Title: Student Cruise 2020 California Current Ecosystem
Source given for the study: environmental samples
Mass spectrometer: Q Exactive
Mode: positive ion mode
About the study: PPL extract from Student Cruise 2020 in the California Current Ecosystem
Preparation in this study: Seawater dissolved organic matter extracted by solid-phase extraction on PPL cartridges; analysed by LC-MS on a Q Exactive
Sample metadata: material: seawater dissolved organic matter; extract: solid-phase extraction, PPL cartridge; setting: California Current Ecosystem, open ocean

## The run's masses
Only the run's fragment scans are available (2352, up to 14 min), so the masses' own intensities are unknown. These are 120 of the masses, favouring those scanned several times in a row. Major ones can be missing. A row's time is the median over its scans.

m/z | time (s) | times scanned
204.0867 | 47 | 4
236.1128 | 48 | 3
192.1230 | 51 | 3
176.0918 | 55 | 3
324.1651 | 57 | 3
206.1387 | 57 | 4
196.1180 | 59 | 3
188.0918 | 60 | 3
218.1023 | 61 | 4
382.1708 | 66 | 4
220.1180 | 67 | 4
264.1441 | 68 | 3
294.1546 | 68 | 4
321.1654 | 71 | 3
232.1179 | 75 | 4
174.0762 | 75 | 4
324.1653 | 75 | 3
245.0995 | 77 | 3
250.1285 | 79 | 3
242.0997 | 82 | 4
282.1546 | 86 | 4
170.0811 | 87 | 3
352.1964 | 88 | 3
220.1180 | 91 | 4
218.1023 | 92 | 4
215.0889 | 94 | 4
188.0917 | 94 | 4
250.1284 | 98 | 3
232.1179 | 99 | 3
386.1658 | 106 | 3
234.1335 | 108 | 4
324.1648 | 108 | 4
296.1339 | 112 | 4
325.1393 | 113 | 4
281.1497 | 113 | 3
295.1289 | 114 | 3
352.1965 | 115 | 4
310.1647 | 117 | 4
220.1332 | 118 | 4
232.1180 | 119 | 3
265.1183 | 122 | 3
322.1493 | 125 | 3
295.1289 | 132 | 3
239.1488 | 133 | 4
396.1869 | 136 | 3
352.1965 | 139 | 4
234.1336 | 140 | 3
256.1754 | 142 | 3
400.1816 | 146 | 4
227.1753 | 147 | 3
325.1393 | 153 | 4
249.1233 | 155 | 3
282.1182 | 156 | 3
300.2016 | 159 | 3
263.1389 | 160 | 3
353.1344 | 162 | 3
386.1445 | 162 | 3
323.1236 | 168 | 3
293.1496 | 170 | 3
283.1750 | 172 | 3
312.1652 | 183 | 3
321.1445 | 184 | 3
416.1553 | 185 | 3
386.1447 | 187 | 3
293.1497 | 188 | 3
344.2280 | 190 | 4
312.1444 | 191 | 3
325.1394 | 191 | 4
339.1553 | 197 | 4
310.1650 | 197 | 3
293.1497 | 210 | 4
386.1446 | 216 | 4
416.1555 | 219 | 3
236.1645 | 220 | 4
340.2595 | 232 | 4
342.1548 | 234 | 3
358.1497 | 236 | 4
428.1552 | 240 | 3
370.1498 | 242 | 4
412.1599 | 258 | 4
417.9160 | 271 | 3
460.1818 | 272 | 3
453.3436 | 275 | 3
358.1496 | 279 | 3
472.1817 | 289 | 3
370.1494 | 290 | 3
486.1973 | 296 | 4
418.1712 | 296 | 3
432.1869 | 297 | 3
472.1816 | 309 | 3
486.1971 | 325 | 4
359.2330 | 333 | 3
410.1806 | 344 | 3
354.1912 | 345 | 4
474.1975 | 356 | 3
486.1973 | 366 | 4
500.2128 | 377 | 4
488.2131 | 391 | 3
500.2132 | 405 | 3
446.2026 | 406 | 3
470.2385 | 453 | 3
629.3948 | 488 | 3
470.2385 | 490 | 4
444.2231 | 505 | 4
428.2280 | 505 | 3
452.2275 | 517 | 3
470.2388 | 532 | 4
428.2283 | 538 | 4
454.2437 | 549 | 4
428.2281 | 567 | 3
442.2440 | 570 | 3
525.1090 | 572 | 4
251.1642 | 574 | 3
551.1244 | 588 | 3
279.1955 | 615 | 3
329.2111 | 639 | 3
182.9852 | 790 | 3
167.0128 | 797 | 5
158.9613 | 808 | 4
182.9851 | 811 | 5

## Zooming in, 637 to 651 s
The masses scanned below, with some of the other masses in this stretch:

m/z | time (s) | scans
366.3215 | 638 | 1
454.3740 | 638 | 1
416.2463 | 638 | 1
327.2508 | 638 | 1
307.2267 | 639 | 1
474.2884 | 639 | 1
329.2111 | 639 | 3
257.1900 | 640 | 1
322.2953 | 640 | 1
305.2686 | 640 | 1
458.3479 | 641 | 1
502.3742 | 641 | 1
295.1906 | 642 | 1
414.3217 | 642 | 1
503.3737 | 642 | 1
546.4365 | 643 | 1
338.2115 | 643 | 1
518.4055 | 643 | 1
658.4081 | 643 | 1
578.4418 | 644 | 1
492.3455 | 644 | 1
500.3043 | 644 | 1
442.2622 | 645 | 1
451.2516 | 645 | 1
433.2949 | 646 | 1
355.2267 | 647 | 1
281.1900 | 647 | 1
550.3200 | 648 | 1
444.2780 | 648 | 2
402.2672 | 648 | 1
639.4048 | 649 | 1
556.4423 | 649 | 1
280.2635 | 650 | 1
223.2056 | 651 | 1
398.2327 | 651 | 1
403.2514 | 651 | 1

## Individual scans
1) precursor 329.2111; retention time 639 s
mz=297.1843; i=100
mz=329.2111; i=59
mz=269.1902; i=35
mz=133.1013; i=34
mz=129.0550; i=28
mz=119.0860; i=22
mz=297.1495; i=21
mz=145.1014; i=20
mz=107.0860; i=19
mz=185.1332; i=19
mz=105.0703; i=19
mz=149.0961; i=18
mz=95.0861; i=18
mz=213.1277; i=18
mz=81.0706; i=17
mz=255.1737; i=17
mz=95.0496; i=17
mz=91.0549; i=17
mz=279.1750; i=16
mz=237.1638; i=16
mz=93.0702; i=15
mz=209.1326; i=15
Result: The ion is C21H29O3+.
Annotated peaks:
- 329.2111: C21H29O3+ (precursor)
- 279.1750: C20H23O+
- 269.1902: C19H25O+ loss of C2H4O2
- 237.1638: C18H21+ loss of C3H8O3
- 213.1277: C15H17O+ loss of C6H12O2
- 209.1326: C16H17+ loss of C5H12O3
- 185.1332: C14H17+ loss of C7H12O3
- 149.0961: C10H13O+ loss of C11H16O2
- 145.1014: C11H13+ loss of C10H16O3
- 133.1013: C10H13+ loss of C11H16O3
- 129.0550: C6H9O3+
- 119.0860: C9H11+
- 107.0860: C8H11+
- 105.0703: C8H9+
- 95.0861: C7H11+
- 95.0496: C6H7O+
- 93.0702: C7H9+
- 91.0549: C7H7+
- 81.0706: C6H9+

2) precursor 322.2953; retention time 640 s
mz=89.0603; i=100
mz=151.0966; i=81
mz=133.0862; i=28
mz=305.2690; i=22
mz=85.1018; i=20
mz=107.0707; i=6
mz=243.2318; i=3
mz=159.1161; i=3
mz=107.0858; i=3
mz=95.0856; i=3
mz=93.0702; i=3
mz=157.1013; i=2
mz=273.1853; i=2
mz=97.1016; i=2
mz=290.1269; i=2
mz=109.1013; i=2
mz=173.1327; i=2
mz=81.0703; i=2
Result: [M+NH4]+ of C17H36O4; a weak lead is 2-[2-(2-undecoxyethoxy)ethoxy]ethanol, CCCCCCCCCCCOCCOCCOCCO or something close to it.
Annotated peaks:
- 305.2690: C17H37O4+ loss of NH3
- 151.0966: C6H15O4+ loss of C11H25N
- 107.0707: C4H11O3+
- 85.1018: C6H13+

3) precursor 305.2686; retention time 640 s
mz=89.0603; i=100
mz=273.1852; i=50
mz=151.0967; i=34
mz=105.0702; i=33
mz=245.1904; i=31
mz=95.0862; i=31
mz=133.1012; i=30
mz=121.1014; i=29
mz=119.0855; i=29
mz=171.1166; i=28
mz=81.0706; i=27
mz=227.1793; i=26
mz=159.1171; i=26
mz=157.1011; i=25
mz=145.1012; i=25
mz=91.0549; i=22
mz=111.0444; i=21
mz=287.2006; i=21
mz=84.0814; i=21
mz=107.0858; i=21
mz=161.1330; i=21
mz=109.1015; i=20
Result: Elutes with scan 2, and together they fit one molecule, C17H36O4, as [M+NH4]+ there and [M+H]+ here. From this scan alone: Small ions: 105.0702 C8H9+, 95.0862 C7H11+, 91.0549 C7H7+, 89.0603 C4H9O2+, 84.0814 C5H10N+, 81.0706 C6H9+. Often a marker: 91.0549 (benzyl or tropylium), 89.0603 (polyethylene glycol unit), 84.0814 (lysine or pipecolate immonium); isomers are possible. Formula: undetermined. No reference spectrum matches.

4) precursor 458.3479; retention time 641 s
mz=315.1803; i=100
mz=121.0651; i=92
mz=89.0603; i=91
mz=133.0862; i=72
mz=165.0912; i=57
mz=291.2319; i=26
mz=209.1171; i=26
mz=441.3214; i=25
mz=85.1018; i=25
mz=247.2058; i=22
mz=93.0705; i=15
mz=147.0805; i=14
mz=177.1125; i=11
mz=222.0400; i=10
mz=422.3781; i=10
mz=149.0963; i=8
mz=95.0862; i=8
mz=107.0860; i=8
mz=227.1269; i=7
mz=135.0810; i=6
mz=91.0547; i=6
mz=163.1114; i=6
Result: Likely formula C25H44O6 ([M+NH4]+, ion C25H48NO6+). Likely class: Benzene and substituted derivatives.
Annotated peaks:
- 441.3214: C25H45O6+ loss of NH3
- 315.1803: C16H27O6+ loss of C9H21N
- 247.2058: C17H27O+
- 209.1171: C12H17O3+
- 165.0912: C10H13O2+
- 163.1114: C11H15O+
- 149.0963: C10H13O+
- 147.0805: C10H11O+
- 135.0810: C9H11O+
- 121.0651: C8H9O+
- 107.0860: C8H11+
- 95.0862: C7H11+
- 93.0705: C7H9+
- 91.0547: C7H7+
- 85.1018: C6H13+
Ranked candidates for C25H44O6 [M+NH4]+:
- CCCCCCC(C)(C)c1ccc(OCCOCCOCCOCCOCCO)cc1 0.28
- CCCCCCCCCc1ccc(OCCOCCOCCOCCOCCO)cc1 0.14
- something else 0.58

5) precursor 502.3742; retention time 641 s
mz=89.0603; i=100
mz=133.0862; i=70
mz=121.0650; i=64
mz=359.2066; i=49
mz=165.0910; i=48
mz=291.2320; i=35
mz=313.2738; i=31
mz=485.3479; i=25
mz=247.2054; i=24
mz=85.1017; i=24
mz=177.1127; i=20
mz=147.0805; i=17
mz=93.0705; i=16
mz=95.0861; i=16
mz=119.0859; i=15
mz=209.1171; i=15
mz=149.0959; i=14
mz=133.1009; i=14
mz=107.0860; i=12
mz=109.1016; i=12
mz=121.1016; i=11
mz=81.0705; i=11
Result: [M+NH4]+ of C27H48O7; a weak lead is CCCCCCCCCc1ccc(OCCOCCOCCOCCOCCOCCO)cc1 or something close to it.
Annotated peaks:
- 485.3479: C27H49O7+ loss of NH3
- 359.2066: C18H31O7+ loss of C9H21N
- 313.2738: C19H37O3+ loss of C8H15NO4
- 209.1171: C12H17O3+
- 165.0910: C10H13O2+
- 149.0959: C10H13O+
- 147.0805: C10H11O+
- 133.1009: C10H13+
- 121.1016: C9H13+
- 121.0650: C8H9O+
- 119.0859: C9H11+
- 109.1016: C8H13+
- 107.0860: C8H11+
- 95.0861: C7H11+
- 93.0705: C7H9+
- 85.1017: C6H13+
- 81.0705: C6H9+

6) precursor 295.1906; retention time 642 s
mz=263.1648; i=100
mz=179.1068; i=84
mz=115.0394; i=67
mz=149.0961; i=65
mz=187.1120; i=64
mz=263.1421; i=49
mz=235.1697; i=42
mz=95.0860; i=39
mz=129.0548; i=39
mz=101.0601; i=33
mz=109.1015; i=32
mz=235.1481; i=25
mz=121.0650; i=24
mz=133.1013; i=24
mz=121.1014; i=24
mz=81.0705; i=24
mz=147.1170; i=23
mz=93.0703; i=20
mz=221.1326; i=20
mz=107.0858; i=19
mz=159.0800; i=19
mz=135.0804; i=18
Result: The ion is C17H27O4+. This scan alone may not settle the call.
Annotated peaks:
- 263.1648: C16H23O3+ loss of CH4O
- 235.1697: C15H23O2+ loss of C2H4O2
- 179.1068: C11H15O2+ loss of C6H12O2
- 159.0800: C11H11O+
- 149.0961: C10H13O+ loss of C7H14O3
- 147.1170: C11H15+ loss of C6H12O4
- 135.0804: C9H11O+ loss of C8H16O3
- 133.1013: C10H13+ loss of C7H14O4
- 129.0548: C6H9O3+ loss of C11H18O
- 121.1014: C9H13+ loss of C8H14O4
- 121.0650: C8H9O+ loss of C9H18O3
- 115.0394: C5H7O3+ loss of C12H20O
- 109.1015: C8H13+ loss of C9H14O4
- 107.0858: C8H11+ loss of C9H16O4
- 101.0601: C5H9O2+ loss of C12H18O2
- 95.0860: C7H11+
- 93.0703: C7H9+
- 81.0705: C6H9+

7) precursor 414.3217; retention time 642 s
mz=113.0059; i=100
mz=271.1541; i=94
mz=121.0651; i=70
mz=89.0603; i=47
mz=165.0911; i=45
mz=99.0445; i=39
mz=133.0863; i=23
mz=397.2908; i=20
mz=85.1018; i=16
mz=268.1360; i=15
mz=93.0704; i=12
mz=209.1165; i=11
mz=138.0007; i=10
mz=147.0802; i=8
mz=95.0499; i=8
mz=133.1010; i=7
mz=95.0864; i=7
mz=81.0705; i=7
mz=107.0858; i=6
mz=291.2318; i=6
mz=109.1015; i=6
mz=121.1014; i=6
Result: Likely formula C23H40O5 ([M+NH4]+, ion C23H44NO5+).
Annotated peaks:
- 271.1541: C14H23O5+ loss of C9H21N
- 165.0911: C10H13O2+
- 147.0802: C10H11O+
- 133.1010: C10H13+
- 121.1014: C9H13+
- 121.0651: C8H9O+
- 109.1015: C8H13+
- 107.0858: C8H11+
- 99.0445: C5H7O2+
- 95.0864: C7H11+
- 95.0499: C6H7O+
- 93.0704: C7H9+
- 85.1018: C6H13+
- 81.0705: C6H9+

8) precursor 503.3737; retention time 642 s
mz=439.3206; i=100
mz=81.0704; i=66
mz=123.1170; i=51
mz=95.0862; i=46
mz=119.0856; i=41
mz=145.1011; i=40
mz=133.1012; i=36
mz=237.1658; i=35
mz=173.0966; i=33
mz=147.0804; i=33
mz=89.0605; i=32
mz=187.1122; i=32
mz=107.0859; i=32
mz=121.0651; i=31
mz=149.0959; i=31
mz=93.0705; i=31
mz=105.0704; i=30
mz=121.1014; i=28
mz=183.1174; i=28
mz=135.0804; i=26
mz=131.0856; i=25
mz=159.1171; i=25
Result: Level 4: C31H51O5+.
Annotated peaks:
- 439.3206: C29H43O3+
- 187.1122: C13H15O+
- 183.1174: C14H15+
- 173.0966: C12H13O+
- 159.1171: C12H15+
- 149.0959: C10H13O+
- 147.0804: C10H11O+
- 145.1011: C11H13+
- 135.0804: C9H11O+
- 133.1012: C10H13+
- 131.0856: C10H11+
- 123.1170: C9H15+
- 121.1014: C9H13+
- 121.0651: C8H9O+
- 119.0856: C9H11+
- 107.0859: C8H11+
- 105.0704: C8H9+
- 95.0862: C7H11+
- 93.0705: C7H9+
- 81.0704: C6H9+

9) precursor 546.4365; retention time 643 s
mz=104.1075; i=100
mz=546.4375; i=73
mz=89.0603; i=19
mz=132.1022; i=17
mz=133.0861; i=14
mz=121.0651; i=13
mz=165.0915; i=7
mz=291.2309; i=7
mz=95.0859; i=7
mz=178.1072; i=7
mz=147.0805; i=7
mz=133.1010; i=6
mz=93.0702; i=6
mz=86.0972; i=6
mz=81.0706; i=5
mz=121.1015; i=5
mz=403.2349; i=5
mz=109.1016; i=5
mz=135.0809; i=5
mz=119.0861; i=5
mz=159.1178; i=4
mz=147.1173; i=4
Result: Tentative formulas, best first: C30H60NO7+ 0.77. Assuming C30H60NO7+: fragments: 178.1072 C7H16NO4+, 165.0915 C10H13O2+, 159.1178 C12H15+, 147.1173 C11H15+, 147.0805 C10H11O+, 135.0809 C9H11O+, 133.1010 C10H13+, 121.1015 C9H13+, 121.0651 C8H9O+, 119.0861 C9H11+, 109.1016 C8H13+, 95.0859 C7H11+, 93.0702 C7H9+, 81.0706 C6H9+. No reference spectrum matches.

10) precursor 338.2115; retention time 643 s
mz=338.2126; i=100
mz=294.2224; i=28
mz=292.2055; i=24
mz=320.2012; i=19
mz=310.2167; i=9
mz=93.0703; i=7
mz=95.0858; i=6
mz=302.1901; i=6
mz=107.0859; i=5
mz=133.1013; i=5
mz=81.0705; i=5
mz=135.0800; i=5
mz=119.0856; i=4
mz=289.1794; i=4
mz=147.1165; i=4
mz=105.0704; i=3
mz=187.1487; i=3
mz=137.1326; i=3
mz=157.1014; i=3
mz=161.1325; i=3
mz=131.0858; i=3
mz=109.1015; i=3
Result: Best ion formula, uncertain: C22H28NO2+. This scan alone may not settle the call.
Annotated peaks:
- 338.2126: C22H28NO2+ (precursor)
- 320.2012: C22H26NO+ loss of H2O
- 310.2167: C21H28NO+ loss of CO
- 294.2224: C21H28N+ loss of CO2
- 187.1487: C14H19+ loss of C8H9NO2
- 161.1325: C12H17+ loss of C10H11NO2
- 157.1014: C12H13+ loss of C10H15NO2
- 147.1165: C11H15+ loss of C11H13NO2
- 137.1326: C10H17+
- 135.0800: C9H11O+
- 133.1013: C10H13+
- 131.0858: C10H11+
- 119.0856: C9H11+
- 109.1015: C8H13+
- 107.0859: C8H11+
- 105.0704: C8H9+
- 95.0858: C7H11+
- 93.0703: C7H9+
- 81.0705: C6H9+

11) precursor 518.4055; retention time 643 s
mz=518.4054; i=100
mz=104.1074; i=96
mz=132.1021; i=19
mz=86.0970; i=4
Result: The ion is C28H56NO7+.
Annotated peaks:
- 518.4054: C28H56NO7+ (precursor)
- 132.1021: C6H14NO2+
- 104.1074: C5H14NO+

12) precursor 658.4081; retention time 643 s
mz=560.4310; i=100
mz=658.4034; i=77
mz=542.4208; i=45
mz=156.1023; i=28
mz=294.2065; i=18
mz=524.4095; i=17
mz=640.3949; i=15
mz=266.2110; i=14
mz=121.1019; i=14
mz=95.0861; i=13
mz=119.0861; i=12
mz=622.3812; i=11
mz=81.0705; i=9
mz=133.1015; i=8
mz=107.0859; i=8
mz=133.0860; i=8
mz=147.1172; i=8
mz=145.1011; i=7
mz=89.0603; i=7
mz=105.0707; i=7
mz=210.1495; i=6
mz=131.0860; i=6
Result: Small ions: 156.1023 C8H14NO2+, 147.1172 C11H15+, 145.1011 C11H13+, 133.1015 C10H13+, 133.0860 C6H13O3+, 131.0860 C10H11+, 121.1019 C9H13+, 119.0861 C9H11+, 107.0859 C8H11+, 105.0707 C8H9+, 95.0861 C7H11+, 89.0603 C4H9O2+, 81.0705 C6H9+. Formula: undetermined. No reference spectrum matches.

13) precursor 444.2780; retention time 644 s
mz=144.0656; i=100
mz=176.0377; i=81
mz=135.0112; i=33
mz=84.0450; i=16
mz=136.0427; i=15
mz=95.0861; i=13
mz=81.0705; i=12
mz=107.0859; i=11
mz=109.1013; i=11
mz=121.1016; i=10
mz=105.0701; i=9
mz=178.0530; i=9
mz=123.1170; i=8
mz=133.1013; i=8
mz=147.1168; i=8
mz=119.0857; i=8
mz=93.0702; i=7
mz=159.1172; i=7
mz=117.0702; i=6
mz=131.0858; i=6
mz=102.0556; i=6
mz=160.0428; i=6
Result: Best ion formula, uncertain: C23H42NO5S+. This scan alone may not settle the call.
Annotated peaks:
- 178.0530: C6H12NO3S+
- 176.0377: C6H10NO3S+
- 160.0428: C6H10NO2S+
- 159.1172: C12H15+
- 147.1168: C11H15+
- 144.0656: C6H10NO3+
- 136.0427: C4H10NO2S+
- 135.0112: C4H7O3S+
- 133.1013: C10H13+
- 131.0858: C10H11+
- 123.1170: C9H15+
- 121.1016: C9H13+
- 119.0857: C9H11+
- 117.0702: C9H9+
- 109.1013: C8H13+
- 107.0859: C8H11+
- 105.0701: C8H9+
- 102.0556: C4H8NO2+
- 95.0861: C7H11+
- 93.0702: C7H9+
- 84.0450: C4H6NO+
- 81.0705: C6H9+

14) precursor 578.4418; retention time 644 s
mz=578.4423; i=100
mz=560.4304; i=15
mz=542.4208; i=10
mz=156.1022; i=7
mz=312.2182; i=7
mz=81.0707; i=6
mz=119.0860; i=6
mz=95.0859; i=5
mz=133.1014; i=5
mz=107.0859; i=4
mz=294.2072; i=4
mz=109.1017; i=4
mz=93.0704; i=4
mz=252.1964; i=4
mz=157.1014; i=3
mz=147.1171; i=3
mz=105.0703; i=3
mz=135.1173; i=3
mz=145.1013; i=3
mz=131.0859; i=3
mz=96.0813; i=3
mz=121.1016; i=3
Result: The ion is C34H60NO6+.
Annotated peaks:
- 578.4423: C34H60NO6+ (precursor)
- 542.4208: C34H56NO4+ loss of 2 H2O
- 312.2182: C17H30NO4+
- 294.2072: C17H28NO3+
- 252.1964: C15H26NO2+
- 157.1014: C12H13+
- 156.1022: C8H14NO2+
- 147.1171: C11H15+
- 145.1013: C11H13+
- 135.1173: C10H15+
- 133.1014: C10H13+
- 131.0859: C10H11+
- 121.1016: C9H13+
- 119.0860: C9H11+
- 109.1017: C8H13+
- 107.0859: C8H11+
- 105.0703: C8H9+
- 96.0813: C6H10N+
- 95.0859: C7H11+
- 93.0704: C7H9+
- 81.0707: C6H9+

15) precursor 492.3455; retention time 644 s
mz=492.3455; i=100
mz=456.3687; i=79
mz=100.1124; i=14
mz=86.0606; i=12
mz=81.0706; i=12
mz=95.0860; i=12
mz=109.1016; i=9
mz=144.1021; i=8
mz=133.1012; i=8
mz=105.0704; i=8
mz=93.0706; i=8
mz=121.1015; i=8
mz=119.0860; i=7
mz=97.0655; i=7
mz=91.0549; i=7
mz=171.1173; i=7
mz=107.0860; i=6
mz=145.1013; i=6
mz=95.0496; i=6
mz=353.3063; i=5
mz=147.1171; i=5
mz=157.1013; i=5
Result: Best ion formula, uncertain: C25H51NO6P+. This spectrum alone may not be enough to confirm it.
Annotated peaks:
- 492.3455: C25H51NO6P+ (precursor)
- 353.3063: C22H41O3+ loss of C3H10NO3P
- 171.1173: C13H15+
- 157.1013: C12H13+
- 147.1171: C11H15+
- 145.1013: C11H13+
- 144.1021: C7H14NO2+
- 133.1012: C10H13+
- 121.1015: C9H13+
- 119.0860: C9H11+
- 109.1016: C8H13+
- 107.0860: C8H11+
- 105.0704: C8H9+
- 100.1124: C6H14N+
- 97.0655: C6H9O+
- 95.0860: C7H11+
- 95.0496: C6H7O+
- 93.0706: C7H9+
- 91.0549: C7H7+
- 86.0606: C4H8NO+
- 81.0706: C6H9+

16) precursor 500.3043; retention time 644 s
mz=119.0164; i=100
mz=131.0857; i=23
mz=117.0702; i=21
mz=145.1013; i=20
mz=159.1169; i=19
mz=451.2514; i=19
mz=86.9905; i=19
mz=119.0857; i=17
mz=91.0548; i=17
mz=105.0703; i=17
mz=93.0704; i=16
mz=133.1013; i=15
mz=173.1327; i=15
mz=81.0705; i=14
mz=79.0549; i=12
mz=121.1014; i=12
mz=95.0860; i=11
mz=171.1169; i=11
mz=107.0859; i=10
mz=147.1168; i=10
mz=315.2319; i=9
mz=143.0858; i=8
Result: Likely formula C26H42O6S ([M+NH4]+, ion C26H46NO6S+).
Annotated peaks:
- 451.2514: C25H39O5S+
- 315.2319: C21H31O2+
- 173.1327: C13H17+
- 171.1169: C13H15+
- 159.1169: C12H15+
- 147.1168: C11H15+
- 145.1013: C11H13+
- 143.0858: C11H11+
- 133.1013: C10H13+
- 131.0857: C10H11+
- 121.1014: C9H13+
- 119.0857: C9H11+
- 119.0164: C4H7O2S+
- 117.0702: C9H9+
- 107.0859: C8H11+
- 105.0703: C8H9+
- 95.0860: C7H11+
- 93.0704: C7H9+
- 91.0548: C7H7+
- 86.9905: C3H3OS+
- 81.0705: C6H9+
- 79.0549: C6H7+

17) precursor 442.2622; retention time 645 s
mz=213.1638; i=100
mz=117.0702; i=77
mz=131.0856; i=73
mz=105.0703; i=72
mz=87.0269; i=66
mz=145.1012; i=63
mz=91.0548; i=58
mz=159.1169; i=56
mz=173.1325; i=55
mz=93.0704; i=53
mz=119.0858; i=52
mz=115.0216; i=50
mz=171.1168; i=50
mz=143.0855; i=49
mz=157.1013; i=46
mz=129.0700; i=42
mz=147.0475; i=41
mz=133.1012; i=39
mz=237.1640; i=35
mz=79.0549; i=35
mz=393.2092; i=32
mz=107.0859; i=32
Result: Likely formula C23H36O5S ([M+NH4]+, ion C23H40NO5S+).
Annotated peaks:
- 237.1640: C18H21+
- 213.1638: C16H21+
- 173.1325: C13H17+
- 171.1168: C13H15+
- 159.1169: C12H15+
- 157.1013: C12H13+
- 147.0475: C6H11O2S+
- 145.1012: C11H13+
- 143.0855: C11H11+
- 133.1012: C10H13+
- 131.0856: C10H11+
- 129.0700: C10H9+
- 119.0858: C9H11+
- 117.0702: C9H9+
- 115.0216: C5H7OS+
- 107.0859: C8H11+
- 105.0703: C8H9+
- 93.0704: C7H9+
- 91.0548: C7H7+
- 87.0269: C4H7S+
- 79.0549: C6H7+

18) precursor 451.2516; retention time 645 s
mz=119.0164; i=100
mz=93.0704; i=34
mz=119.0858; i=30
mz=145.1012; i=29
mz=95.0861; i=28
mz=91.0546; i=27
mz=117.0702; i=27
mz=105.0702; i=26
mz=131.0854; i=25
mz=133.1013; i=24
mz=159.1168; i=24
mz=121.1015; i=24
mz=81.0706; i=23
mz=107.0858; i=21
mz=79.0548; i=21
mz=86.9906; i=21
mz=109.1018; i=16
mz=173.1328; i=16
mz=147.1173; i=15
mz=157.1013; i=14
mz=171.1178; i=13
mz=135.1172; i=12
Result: Tentative formulas, best first: C25H39O5S+ 0.84. Top candidate: [M+H]+ of C25H38O5S. Assuming C25H39O5S+: fragment formulas: 173.1328 C13H17+, 171.1178 C13H15+, 159.1168 C12H15+, 157.1013 C12H13+, 147.1173 C11H15+, 145.1012 C11H13+, 135.1172 C10H15+, 133.1013 C10H13+, 131.0854 C10H11+, 121.1015 C9H13+, 119.0858 C9H11+, 119.0164 C4H7O2S+, 117.0702 C9H9+, 109.1018 C8H13+, 107.0858 C8H11+, 105.0702 C8H9+, 95.0861 C7H11+, 93.0704 C7H9+, 91.0546 C7H7+, 86.9906 C3H3OS+, 81.0706 C6H9+, 79.0548 C6H7+. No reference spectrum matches.

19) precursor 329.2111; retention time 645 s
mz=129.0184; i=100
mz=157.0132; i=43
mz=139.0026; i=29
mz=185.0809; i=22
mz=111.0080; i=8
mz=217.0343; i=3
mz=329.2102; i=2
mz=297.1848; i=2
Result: The ion is C21H29O3+. This scan alone may not settle the call. Some main peaks are unassigned, so the spectrum may be mixed.

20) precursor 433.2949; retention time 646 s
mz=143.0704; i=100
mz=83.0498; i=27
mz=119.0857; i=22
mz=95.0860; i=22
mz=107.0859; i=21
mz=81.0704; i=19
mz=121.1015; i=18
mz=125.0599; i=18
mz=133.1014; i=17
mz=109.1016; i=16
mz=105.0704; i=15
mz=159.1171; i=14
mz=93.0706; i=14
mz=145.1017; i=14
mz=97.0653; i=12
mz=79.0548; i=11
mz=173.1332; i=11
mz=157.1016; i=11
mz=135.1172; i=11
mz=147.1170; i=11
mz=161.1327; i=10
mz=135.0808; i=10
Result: The ion is C26H41O5+.
Annotated peaks:
- 173.1332: C13H17+
- 161.1327: C12H17+
- 159.1171: C12H15+
- 157.1016: C12H13+
- 147.1170: C11H15+
- 145.1017: C11H13+
- 143.0704: C7H11O3+
- 135.1172: C10H15+
- 135.0808: C9H11O+
- 133.1014: C10H13+
- 125.0599: C7H9O2+
- 121.1015: C9H13+
- 119.0857: C9H11+
- 109.1016: C8H13+
- 107.0859: C8H11+
- 105.0704: C8H9+
- 97.0653: C6H9O+
- 95.0860: C7H11+
- 93.0706: C7H9+
- 83.0498: C5H7O+
- 81.0704: C6H9+
- 79.0548: C6H7+

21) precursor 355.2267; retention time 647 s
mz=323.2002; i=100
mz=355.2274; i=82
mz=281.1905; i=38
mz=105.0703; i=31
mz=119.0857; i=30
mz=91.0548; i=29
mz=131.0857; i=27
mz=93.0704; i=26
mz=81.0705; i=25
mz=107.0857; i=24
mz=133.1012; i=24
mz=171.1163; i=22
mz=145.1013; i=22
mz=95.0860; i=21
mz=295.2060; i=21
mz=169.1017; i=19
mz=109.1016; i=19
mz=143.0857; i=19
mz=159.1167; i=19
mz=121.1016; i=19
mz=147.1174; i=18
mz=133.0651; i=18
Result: The ion is C23H31O3+.
Annotated peaks:
- 355.2274: C23H31O3+ (precursor)
- 295.2060: C21H27O+ loss of C2H4O2
- 281.1905: C20H25O+ loss of C3H6O2
- 169.1017: C13H13+ loss of C10H18O3
- 159.1167: C12H15+ loss of C11H16O3
- 147.1174: C11H15+
- 145.1013: C11H13+
- 143.0857: C11H11+
- 133.1012: C10H13+
- 133.0651: C9H9O+
- 131.0857: C10H11+
- 121.1016: C9H13+
- 119.0857: C9H11+
- 109.1016: C8H13+
- 107.0857: C8H11+
- 105.0703: C8H9+
- 95.0860: C7H11+
- 93.0704: C7H9+
- 91.0548: C7H7+
- 81.0705: C6H9+

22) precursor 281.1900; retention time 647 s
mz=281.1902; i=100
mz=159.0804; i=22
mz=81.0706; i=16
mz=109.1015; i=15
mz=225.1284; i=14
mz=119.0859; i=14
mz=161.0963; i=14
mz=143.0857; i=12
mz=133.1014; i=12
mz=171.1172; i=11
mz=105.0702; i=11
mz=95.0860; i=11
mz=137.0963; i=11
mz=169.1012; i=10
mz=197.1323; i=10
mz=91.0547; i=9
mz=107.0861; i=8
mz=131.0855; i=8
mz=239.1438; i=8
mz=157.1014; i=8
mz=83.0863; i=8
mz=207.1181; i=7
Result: The ion is C20H25O+.
Annotated peaks:
- 281.1902: C20H25O+ (precursor)
- 239.1438: C17H19O+ loss of C3H6
- 225.1284: C16H17O+ loss of C4H8
- 207.1181: C16H15+ loss of C4H10O
- 197.1323: C15H17+ loss of C5H8O
- 171.1172: C13H15+ loss of C7H10O
- 169.1012: C13H13+ loss of C7H12O
- 161.0963: C11H13O+ loss of C9H12
- 159.0804: C11H11O+ loss of C9H14
- 157.1014: C12H13+ loss of C8H12O
- 143.0857: C11H11+ loss of C9H14O
- 137.0963: C9H13O+ loss of C11H12
- 133.1014: C10H13+ loss of C10H12O
- 131.0855: C10H11+ loss of C10H14O
- 119.0859: C9H11+ loss of C11H14O
- 109.1015: C8H13+ loss of C12H12O
- 107.0861: C8H11+ loss of C12H14O
- 105.0702: C8H9+ loss of C12H16O
- 95.0860: C7H11+ loss of C13H14O
- 91.0547: C7H7+ loss of C13H18O
- 83.0863: C6H11+ loss of C14H14O
- 81.0706: C6H9+

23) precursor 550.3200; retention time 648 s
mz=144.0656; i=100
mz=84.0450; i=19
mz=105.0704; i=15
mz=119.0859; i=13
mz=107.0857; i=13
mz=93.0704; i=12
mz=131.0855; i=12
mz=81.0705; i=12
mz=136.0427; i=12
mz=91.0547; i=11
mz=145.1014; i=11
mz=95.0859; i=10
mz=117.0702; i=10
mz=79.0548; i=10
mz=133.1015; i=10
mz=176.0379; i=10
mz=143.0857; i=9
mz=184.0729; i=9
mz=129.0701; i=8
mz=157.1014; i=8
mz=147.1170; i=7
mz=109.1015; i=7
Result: Best ion formula, uncertain: C30H48NO6S+. This spectrum alone may not be enough to confirm it.
Annotated peaks:
- 176.0379: C6H10NO3S+
- 157.1014: C12H13+
- 147.1170: C11H15+
- 145.1014: C11H13+
- 144.0656: C6H10NO3+
- 143.0857: C11H11+
- 136.0427: C4H10NO2S+
- 133.1015: C10H13+
- 131.0855: C10H11+
- 129.0701: C10H9+
- 119.0859: C9H11+
- 117.0702: C9H9+
- 109.1015: C8H13+
- 107.0857: C8H11+
- 105.0704: C8H9+
- 95.0859: C7H11+
- 93.0704: C7H9+
- 91.0547: C7H7+
- 84.0450: C4H6NO+
- 81.0705: C6H9+
- 79.0548: C6H7+

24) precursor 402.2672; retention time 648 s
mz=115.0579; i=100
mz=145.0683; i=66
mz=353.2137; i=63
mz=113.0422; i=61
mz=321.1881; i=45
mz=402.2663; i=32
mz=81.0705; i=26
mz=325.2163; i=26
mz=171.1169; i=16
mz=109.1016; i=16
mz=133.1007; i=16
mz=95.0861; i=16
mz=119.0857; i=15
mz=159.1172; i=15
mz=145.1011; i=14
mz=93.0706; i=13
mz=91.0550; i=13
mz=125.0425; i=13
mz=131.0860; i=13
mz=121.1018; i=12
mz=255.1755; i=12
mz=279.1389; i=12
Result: Likely formula C21H36O4S ([M+NH4]+, ion C21H40NO4S+).
Annotated peaks:
- 402.2663: C21H40NO4S+ (precursor)
- 255.1755: C18H23O+
- 171.1169: C13H15+
- 159.1172: C12H15+
- 145.1011: C11H13+
- 145.0683: C7H13OS+
- 133.1007: C10H13+
- 131.0860: C10H11+
- 125.0425: C7H9S+
- 121.1018: C9H13+
- 119.0857: C9H11+
- 115.0579: C6H11S+
- 113.0422: C6H9S+
- 109.1016: C8H13+
- 95.0861: C7H11+
- 93.0706: C7H9+
- 91.0550: C7H7+
- 81.0705: C6H9+

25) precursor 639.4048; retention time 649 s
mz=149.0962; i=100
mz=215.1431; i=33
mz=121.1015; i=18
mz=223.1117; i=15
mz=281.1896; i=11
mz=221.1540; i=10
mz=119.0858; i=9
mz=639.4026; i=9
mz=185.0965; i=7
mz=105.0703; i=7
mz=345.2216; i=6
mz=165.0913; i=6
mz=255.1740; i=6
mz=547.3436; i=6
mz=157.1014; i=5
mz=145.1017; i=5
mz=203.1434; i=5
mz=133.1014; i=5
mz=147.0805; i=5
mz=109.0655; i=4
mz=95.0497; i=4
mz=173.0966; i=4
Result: Best ion formula, uncertain: C42H55O5+.
Annotated peaks:
- 639.4026: C42H55O5+ (precursor)
- 547.3436: C35H47O5+ loss of C7H8
- 345.2216: C25H29O+
- 223.1117: C16H15O+
- 221.1540: C14H21O2+
- 215.1431: C15H19O+
- 203.1434: C14H19O+
- 185.0965: C13H13O+
- 173.0966: C12H13O+
- 165.0913: C10H13O2+
- 157.1014: C12H13+
- 149.0962: C10H13O+
- 147.0805: C10H11O+
- 145.1017: C11H13+
- 133.1014: C10H13+
- 121.1015: C9H13+
- 119.0858: C9H11+
- 109.0655: C7H9O+
- 105.0703: C8H9+
- 95.0497: C6H7O+

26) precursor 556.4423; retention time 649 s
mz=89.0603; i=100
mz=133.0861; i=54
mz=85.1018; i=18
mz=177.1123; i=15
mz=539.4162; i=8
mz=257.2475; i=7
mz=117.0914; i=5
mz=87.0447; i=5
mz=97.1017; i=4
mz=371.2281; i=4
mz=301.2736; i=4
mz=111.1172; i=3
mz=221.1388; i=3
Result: [M+NH4]+ of C28H58O9; a weak lead is Octaethylene glycol monododecyl ether, CCCCCCCCCCCCOCCOCCOCCOCCOCCOCCOCCOCCO or something close to it. Likely class: Organooxygen compounds.
Annotated peaks:
- 539.4162: C28H59O9+ loss of NH3
- 371.2281: C16H35O9+ loss of C12H27N
- 257.2475: C16H33O2+
- 177.1123: C8H17O4+
- 133.0861: C6H13O3+
- 117.0914: C6H13O2+
- 97.1017: C7H13+
- 89.0603: C4H9O2+
- 87.0447: C4H7O2+
- 85.1018: C6H13+

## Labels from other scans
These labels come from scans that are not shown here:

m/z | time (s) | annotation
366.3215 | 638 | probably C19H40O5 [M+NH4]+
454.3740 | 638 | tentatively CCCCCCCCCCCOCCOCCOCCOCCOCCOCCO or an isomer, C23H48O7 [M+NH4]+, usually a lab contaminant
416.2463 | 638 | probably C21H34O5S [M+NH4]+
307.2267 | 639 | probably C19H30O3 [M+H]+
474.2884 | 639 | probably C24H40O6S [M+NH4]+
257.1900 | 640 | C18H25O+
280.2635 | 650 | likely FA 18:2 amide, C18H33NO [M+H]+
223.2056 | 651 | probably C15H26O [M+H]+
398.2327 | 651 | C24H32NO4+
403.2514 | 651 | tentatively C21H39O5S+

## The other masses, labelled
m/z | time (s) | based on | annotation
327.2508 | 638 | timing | probably [M+Na]+ of the molecule that gives 322.2953 (tentatively 2-[2-(2-undecoxyethoxy)ethoxy]ethanol or an isomer), usually a lab contaminant
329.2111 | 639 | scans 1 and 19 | C21H29O3+
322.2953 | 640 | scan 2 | tentatively 2-[2-(2-undecoxyethoxy)ethoxy]ethanol or an isomer, C17H36O4 [M+NH4]+, usually a lab contaminant
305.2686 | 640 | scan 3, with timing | probably [M+H]+ of the molecule that gives 322.2953 (tentatively 2-[2-(2-undecoxyethoxy)ethoxy]ethanol or an isomer), usually a lab contaminant
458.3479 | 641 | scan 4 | probably C25H44O6 [M+NH4]+
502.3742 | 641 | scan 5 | tentatively CCCCCCCCCc1ccc(OCCOCCOCCOCCOCCOCCO)cc1 or an isomer, C27H48O7 [M+NH4]+, usually a lab contaminant
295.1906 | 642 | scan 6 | probably C17H27O4+
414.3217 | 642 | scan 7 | probably C23H40O5 [M+NH4]+
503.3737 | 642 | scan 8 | C31H51O5+
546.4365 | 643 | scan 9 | not assigned
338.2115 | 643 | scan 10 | tentatively C22H28NO2+
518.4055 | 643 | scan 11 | C28H56NO7+
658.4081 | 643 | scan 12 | not assigned
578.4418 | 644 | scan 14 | C34H60NO6+
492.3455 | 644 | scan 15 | tentatively C25H51NO6P+
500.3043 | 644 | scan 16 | probably C26H42O6S [M+NH4]+
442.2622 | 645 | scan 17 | probably C23H36O5S [M+NH4]+
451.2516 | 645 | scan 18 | not assigned
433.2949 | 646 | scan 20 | C26H41O5+
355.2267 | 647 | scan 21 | C23H31O3+
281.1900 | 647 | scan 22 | C20H25O+
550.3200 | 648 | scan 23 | tentatively C30H48NO6S+
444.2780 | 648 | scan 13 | tentatively C23H42NO5S+
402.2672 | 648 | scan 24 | probably C21H36O4S [M+NH4]+
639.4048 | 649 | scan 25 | tentatively C42H55O5+
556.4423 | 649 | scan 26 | tentatively Octaethylene glycol monododecyl ether or an isomer, C28H58O9 [M+NH4]+, usually a lab contaminant

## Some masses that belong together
- At 640 s, 3 masses probably come from one molecule, tentatively 2-[2-(2-undecoxyethoxy)ethoxy]ethanol or an isomer (C17H36O4), usually a lab contaminant: 322.2953 [M+NH4]+, 305.2686 [M+H]+ and 327.2508 [M+Na]+.